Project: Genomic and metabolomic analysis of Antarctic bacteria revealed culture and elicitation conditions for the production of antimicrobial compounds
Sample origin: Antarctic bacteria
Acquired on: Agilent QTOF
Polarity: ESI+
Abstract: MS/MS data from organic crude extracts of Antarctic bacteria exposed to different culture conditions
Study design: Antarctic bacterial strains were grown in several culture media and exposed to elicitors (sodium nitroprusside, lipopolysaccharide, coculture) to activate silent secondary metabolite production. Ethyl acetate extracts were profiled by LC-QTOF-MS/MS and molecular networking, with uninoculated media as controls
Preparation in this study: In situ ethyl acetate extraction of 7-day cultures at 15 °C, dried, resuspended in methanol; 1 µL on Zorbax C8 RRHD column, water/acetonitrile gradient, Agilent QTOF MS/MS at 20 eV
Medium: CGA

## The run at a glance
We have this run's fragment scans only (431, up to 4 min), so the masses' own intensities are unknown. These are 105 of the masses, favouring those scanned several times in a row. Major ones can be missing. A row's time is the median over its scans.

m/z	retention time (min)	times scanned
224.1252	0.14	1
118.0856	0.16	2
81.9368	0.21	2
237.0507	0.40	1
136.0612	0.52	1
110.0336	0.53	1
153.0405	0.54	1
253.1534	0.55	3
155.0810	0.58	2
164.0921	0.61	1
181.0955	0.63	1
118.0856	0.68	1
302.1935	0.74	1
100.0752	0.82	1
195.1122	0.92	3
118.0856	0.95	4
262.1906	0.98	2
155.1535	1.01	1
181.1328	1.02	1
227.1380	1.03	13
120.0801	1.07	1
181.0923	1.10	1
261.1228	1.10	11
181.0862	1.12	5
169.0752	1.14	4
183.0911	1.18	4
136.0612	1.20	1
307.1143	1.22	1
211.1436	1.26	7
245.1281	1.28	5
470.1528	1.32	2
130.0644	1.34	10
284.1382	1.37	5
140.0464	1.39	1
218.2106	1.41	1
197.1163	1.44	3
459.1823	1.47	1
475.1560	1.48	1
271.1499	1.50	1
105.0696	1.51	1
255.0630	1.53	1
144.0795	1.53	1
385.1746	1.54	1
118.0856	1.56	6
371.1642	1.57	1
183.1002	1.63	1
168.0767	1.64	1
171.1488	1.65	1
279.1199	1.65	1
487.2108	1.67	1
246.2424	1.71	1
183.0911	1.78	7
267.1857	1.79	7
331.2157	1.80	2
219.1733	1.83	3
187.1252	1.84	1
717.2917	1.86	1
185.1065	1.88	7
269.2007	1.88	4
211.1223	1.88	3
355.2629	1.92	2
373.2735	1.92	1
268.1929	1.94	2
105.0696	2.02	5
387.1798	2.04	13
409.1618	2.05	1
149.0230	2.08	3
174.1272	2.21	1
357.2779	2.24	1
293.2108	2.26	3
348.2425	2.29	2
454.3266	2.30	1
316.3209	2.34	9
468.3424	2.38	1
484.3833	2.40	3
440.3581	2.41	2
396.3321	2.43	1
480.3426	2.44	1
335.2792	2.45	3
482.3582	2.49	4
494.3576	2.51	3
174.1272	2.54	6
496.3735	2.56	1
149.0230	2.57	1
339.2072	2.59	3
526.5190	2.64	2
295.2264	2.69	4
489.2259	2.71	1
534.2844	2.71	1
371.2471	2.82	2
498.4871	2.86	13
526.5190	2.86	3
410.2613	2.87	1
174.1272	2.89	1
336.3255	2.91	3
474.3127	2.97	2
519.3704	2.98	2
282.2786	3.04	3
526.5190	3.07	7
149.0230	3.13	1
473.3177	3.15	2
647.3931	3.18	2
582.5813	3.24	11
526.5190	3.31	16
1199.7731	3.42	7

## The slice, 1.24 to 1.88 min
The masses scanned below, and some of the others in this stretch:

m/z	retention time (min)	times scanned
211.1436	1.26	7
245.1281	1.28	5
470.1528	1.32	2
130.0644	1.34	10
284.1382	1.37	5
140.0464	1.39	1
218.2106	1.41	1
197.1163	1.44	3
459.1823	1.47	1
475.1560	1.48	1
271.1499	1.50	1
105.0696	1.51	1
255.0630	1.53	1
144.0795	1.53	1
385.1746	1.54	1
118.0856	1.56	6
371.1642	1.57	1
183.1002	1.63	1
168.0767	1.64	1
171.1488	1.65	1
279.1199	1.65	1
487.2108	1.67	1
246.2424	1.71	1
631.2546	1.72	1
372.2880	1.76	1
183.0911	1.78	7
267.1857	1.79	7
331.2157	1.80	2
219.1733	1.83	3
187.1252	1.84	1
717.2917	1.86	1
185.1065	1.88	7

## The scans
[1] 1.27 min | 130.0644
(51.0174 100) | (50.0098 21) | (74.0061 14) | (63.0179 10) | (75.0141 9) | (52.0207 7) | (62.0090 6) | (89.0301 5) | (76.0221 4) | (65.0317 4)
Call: Tentative composition C9H8N+. Some main peaks are unassigned, so the spectrum may be mixed.

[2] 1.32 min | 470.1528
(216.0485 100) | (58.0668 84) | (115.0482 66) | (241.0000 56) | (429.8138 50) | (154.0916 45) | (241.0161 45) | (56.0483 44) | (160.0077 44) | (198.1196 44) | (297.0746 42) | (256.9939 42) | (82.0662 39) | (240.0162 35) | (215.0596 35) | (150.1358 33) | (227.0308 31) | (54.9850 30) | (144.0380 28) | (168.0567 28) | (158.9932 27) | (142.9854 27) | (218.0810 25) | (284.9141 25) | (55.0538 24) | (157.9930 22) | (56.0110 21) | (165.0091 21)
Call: By mass alone: 115.0482 C4H7N2O2+, 82.0662 C5H8N+, 56.0483 C3H6N+, 55.0538 C4H7+.

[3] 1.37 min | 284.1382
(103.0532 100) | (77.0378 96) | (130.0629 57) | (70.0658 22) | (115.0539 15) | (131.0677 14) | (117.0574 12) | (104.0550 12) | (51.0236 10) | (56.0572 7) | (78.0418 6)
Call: Likely cyclo(L-Trp-L-Pro), O=C1NC(Cc2c[nH]c3ccccc23)C(=O)N2CCCC12 or a close isomer (C16H17N3O2, [M+H]+). Confidence 0.81.
Peak formulas, by exact mass:
- m/z 51.0236 C4H3+
- m/z 70.0658 C4H8N+
- m/z 77.0378 C6H5+
- m/z 103.0532 C8H7+ loss of C8H11N3O2
- m/z 115.0539 C9H7+ loss of C7H11N3O2

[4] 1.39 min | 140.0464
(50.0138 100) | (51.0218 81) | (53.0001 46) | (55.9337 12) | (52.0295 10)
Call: Likely formula C8H7N ([M+Na]+, ion C8H7NNa+). This ion alone may not settle the call. Confidence 0.91.

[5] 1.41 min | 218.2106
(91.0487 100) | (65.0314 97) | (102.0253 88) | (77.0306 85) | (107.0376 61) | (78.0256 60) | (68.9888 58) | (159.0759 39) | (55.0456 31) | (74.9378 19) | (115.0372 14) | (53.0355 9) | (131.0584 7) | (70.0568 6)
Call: Tentative composition C12H28NO2+. This scan alone may not settle the call. Some main peaks are unassigned, so the spectrum may be mixed.

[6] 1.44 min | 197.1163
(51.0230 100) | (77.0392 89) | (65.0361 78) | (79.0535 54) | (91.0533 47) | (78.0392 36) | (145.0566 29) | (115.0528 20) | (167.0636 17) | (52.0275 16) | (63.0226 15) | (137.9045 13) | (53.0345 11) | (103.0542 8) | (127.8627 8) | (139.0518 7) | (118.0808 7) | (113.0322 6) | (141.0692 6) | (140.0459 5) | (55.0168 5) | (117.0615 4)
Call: Likely formula C11H16O3 ([M+H]+, ion C11H17O3+). Confidence 0.83.
Peak formulas, by exact mass:
- m/z 51.0230 C4H3+ loss of C7H14O3
- m/z 55.0168 C3H3O+ loss of C8H14O2
- m/z 63.0226 C5H3+ loss of C6H14O3
- m/z 77.0392 C6H5+ loss of C5H12O3
- m/z 79.0535 C6H7+ loss of C5H10O3
- m/z 91.0533 C7H7+ loss of C4H10O3
- m/z 103.0542 C8H7+
- m/z 115.0528 C9H7+

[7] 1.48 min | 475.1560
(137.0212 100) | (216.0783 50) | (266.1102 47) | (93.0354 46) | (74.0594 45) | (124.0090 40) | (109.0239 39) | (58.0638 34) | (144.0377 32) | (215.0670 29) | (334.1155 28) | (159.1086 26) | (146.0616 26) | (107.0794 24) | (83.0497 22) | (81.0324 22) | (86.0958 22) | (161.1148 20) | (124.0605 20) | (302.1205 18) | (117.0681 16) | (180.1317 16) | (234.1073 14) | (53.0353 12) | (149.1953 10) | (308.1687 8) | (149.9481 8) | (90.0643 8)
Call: By mass alone: 86.0958 C5H12N+, 74.0594 C3H8NO+, 58.0638 C3H8N+. Possible markers: 86.0958 (leucine or isoleucine immonium).

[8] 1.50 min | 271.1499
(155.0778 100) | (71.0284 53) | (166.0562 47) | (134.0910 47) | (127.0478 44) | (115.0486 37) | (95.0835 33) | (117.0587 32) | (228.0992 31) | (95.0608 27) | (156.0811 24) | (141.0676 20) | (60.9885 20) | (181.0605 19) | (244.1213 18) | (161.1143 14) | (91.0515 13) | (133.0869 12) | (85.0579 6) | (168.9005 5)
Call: By mass alone: 95.0608 C5H7N2+.

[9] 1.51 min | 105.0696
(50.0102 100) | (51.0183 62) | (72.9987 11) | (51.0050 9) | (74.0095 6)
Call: Composition C8H9+; not identified further. Some main peaks are unassigned, so the spectrum may be mixed.

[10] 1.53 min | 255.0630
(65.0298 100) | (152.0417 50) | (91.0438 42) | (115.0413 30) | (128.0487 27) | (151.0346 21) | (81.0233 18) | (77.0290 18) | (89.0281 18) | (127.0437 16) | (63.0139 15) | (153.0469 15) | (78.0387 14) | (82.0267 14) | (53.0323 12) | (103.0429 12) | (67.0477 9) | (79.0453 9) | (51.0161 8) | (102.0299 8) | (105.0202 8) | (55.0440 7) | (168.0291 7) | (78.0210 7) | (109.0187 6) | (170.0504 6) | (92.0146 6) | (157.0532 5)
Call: Tentative composition C15H11O4+. This scan alone may not settle the call. Some main peaks are unassigned, so the spectrum may be mixed.

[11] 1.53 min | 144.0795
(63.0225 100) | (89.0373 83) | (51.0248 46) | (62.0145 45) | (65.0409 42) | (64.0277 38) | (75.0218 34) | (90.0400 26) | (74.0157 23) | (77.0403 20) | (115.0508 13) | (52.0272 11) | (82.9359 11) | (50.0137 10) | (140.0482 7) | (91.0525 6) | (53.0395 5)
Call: Composition C10H10N+; not identified further. Confidence 1.00. Likely class: Quinolines and derivatives.
Peak formulas, by exact mass:
- m/z 53.0395 C4H5+ loss of C6H5N
- m/z 63.0225 C5H3+ loss of C5H7N
- m/z 89.0373 C7H5+ loss of C3H5N
- m/z 91.0525 C7H7+ loss of C3H3N

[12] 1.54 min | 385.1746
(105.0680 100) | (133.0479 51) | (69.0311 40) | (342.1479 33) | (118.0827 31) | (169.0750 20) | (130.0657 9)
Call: Tentative composition C21H25N2O5+. Confidence 0.68.
Peak formulas, by exact mass:
- m/z 105.0680 C8H9+
- m/z 130.0657 C9H8N+
- m/z 133.0479 C5H9O4+
- m/z 169.0750 C11H9N2+

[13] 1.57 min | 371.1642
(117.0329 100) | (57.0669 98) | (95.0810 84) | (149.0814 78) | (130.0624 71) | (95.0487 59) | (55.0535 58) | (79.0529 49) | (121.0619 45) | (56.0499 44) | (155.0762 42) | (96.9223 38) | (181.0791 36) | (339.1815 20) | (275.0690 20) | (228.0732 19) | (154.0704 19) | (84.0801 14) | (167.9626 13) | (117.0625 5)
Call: By mass alone: 84.0801 C5H10N+, 56.0499 C3H6N+, 55.0535 C4H7+.

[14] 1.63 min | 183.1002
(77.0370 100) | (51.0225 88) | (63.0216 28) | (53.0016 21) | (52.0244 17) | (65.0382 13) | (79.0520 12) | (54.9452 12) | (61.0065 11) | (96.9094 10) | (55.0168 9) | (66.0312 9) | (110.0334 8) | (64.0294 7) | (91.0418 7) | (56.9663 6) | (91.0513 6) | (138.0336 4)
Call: Tentative composition C10H15O3+. Confidence 0.50.
Peak formulas, by exact mass:
- m/z 51.0225 C4H3+ loss of C6H12O3
- m/z 53.0016 C3HO+ loss of C7H14O2
- m/z 55.0168 C3H3O+ loss of C7H12O2
- m/z 63.0216 C5H3+ loss of C5H12O3
- m/z 65.0382 C5H5+ loss of C5H10O3
- m/z 77.0370 C6H5+ loss of C4H10O3

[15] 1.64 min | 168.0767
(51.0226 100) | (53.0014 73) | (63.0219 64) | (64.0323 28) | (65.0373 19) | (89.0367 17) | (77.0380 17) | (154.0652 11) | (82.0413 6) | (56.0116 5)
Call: Tentative composition C7H10N3O2+. This scan alone may not settle the call. Confidence 0.78.
Candidates for C7H9N3O2 [M+H]+, with the chance of each:
- (4-methyl-3-nitrophenyl)hydrazine, Cc1ccc(NN)cc1[N+](=O)[O-] (4%)
- N-amino-N-benzylnitramide, NN(Cc1ccccc1)[N+](=O)[O-] (3%)
- prop-2-ynyl 2-azidobutanoate, C#CCOC(=O)C(CC)N=[N+]=[N-] (3%)
- not listed (90%)
Peak formulas, by exact mass:
- m/z 51.0226 C4H3+ loss of C3H7N3O2
- m/z 53.0014 C3HO+ loss of C4H9N3O
- m/z 56.0116 C2H2NO+ loss of C5H8N2O
- m/z 63.0219 C5H3+ loss of C2H7N3O2
- m/z 65.0373 C5H5+ loss of C2H5N3O2
- m/z 77.0380 C6H5+ loss of CH5N3O2

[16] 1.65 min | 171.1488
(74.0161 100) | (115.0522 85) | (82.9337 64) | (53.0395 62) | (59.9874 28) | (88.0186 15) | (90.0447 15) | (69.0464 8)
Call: Composition C9H19N2O+; not identified further. This scan alone may not settle the call.

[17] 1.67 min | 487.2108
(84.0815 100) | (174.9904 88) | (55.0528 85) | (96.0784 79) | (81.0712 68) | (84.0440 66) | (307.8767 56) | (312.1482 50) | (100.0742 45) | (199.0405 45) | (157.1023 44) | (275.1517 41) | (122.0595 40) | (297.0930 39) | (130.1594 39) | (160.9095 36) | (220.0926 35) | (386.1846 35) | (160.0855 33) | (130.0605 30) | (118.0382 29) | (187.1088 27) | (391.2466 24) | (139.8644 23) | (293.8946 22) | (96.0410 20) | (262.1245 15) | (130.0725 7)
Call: By mass alone: 130.1594 C8H20N+, 84.0815 C5H10N+, 81.0712 C6H9+, 55.0528 C4H7+. Possible markers: 84.0815 (lysine or pipecolate immonium).

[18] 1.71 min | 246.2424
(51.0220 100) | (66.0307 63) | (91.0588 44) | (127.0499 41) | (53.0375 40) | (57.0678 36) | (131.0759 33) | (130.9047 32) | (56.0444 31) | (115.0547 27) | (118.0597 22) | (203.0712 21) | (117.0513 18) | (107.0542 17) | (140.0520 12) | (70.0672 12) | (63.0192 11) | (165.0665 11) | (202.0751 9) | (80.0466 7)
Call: Tentative composition C14H32NO2+. This scan alone may not settle the call. Some main peaks are unassigned, so the spectrum may be mixed.

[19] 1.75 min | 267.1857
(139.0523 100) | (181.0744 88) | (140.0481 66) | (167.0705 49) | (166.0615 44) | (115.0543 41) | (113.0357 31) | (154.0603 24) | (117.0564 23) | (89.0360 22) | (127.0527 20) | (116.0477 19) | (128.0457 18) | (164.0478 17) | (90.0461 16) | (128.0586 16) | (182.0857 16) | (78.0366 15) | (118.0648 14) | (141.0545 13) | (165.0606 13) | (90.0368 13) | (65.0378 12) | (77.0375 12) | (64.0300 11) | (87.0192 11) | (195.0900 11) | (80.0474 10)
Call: Likely calcium adduct ion: CaC14H29NO+. Confidence 0.55.

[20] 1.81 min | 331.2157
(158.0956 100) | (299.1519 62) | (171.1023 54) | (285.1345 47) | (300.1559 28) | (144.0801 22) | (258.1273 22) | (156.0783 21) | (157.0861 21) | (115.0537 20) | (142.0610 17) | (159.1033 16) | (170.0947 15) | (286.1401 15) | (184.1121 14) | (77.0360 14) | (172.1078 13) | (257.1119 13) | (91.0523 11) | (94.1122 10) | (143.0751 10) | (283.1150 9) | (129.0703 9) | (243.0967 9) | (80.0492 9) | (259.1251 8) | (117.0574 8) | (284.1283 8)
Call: [M]+ of C23H27N2; best candidate, uncertain: CN1C(=CC2=[N+](C)c3ccccc3C2(C)C)C(C)(C)c2ccccc21. Confidence 0.59.
Candidates for C23H27N2 [M]+, with the chance of each:
- CN1C(=CC2=[N+](C)c3ccccc3C2(C)C)C(C)(C)c2ccccc21 (59%)
- not listed (41%)
Peak formulas, by exact mass:
- m/z 80.0492 C5H6N+
- m/z 91.0523 C7H7+
- m/z 115.0537 C9H7+
- m/z 129.0703 C10H9+
- m/z 144.0801 C10H10N+ loss of C13H17N
- m/z 158.0956 C11H12N+ loss of C12H15N
- m/z 170.0947 C12H12N+ loss of C11H15N
- m/z 184.1121 C13H14N+ loss of C10H13N
- m/z 258.1273 C19H16N+ loss of C4H11N

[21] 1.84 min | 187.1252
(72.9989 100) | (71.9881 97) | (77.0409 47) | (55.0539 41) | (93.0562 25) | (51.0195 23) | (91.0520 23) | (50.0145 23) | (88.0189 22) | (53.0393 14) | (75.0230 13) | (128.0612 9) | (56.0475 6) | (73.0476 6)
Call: Likely formula C9H18N2S ([M+H]+, ion C9H19N2S+). Confidence 0.87.
Peak formulas, by exact mass:
- m/z 53.0393 C4H5+ loss of C5H14N2S
- m/z 55.0539 C4H7+ loss of C5H12N2S
- m/z 77.0409 C3H9S+ loss of C6H10N2

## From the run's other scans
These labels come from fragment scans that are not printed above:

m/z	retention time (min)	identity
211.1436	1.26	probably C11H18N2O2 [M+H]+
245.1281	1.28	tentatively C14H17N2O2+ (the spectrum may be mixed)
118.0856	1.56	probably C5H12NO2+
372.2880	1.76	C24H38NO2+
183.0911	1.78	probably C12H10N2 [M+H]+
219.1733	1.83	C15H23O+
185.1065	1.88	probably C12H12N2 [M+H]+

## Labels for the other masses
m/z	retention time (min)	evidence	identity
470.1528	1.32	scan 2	unknown
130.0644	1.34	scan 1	tentatively C9H8N+ (the spectrum may be mixed)
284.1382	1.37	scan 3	likely cyclo(L-Trp-L-Pro) or an isomer, C16H17N3O2 [M+H]+
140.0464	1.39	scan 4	probably C8H7N [M+Na]+
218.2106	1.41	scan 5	tentatively C12H28NO2+ (the spectrum may be mixed)
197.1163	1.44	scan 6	probably C11H16O3 [M+H]+
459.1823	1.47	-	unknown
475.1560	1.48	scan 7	unknown
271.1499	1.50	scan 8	unknown
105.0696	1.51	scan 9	probably C8H9+ (the spectrum may be mixed)
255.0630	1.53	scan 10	tentatively C15H11O4+ (the spectrum may be mixed)
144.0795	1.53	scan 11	C10H10N+
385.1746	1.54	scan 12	tentatively C21H25N2O5+
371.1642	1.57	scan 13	unknown
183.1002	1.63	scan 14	tentatively C10H15O3+
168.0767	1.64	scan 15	tentatively C7H10N3O2+
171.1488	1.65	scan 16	probably C9H19N2O+
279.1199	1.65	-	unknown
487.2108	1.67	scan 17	unknown
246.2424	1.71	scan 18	tentatively C14H32NO2+ (the spectrum may be mixed)
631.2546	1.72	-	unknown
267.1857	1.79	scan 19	probably a calcium adduct ion
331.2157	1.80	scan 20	tentatively CN1C(=CC2=[N+](C)c3ccccc3C2(C)C)C(C)(C)c2ccccc21, C23H27N2 [M]+, usually a lab contaminant
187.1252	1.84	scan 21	probably C9H18N2S [M+H]+
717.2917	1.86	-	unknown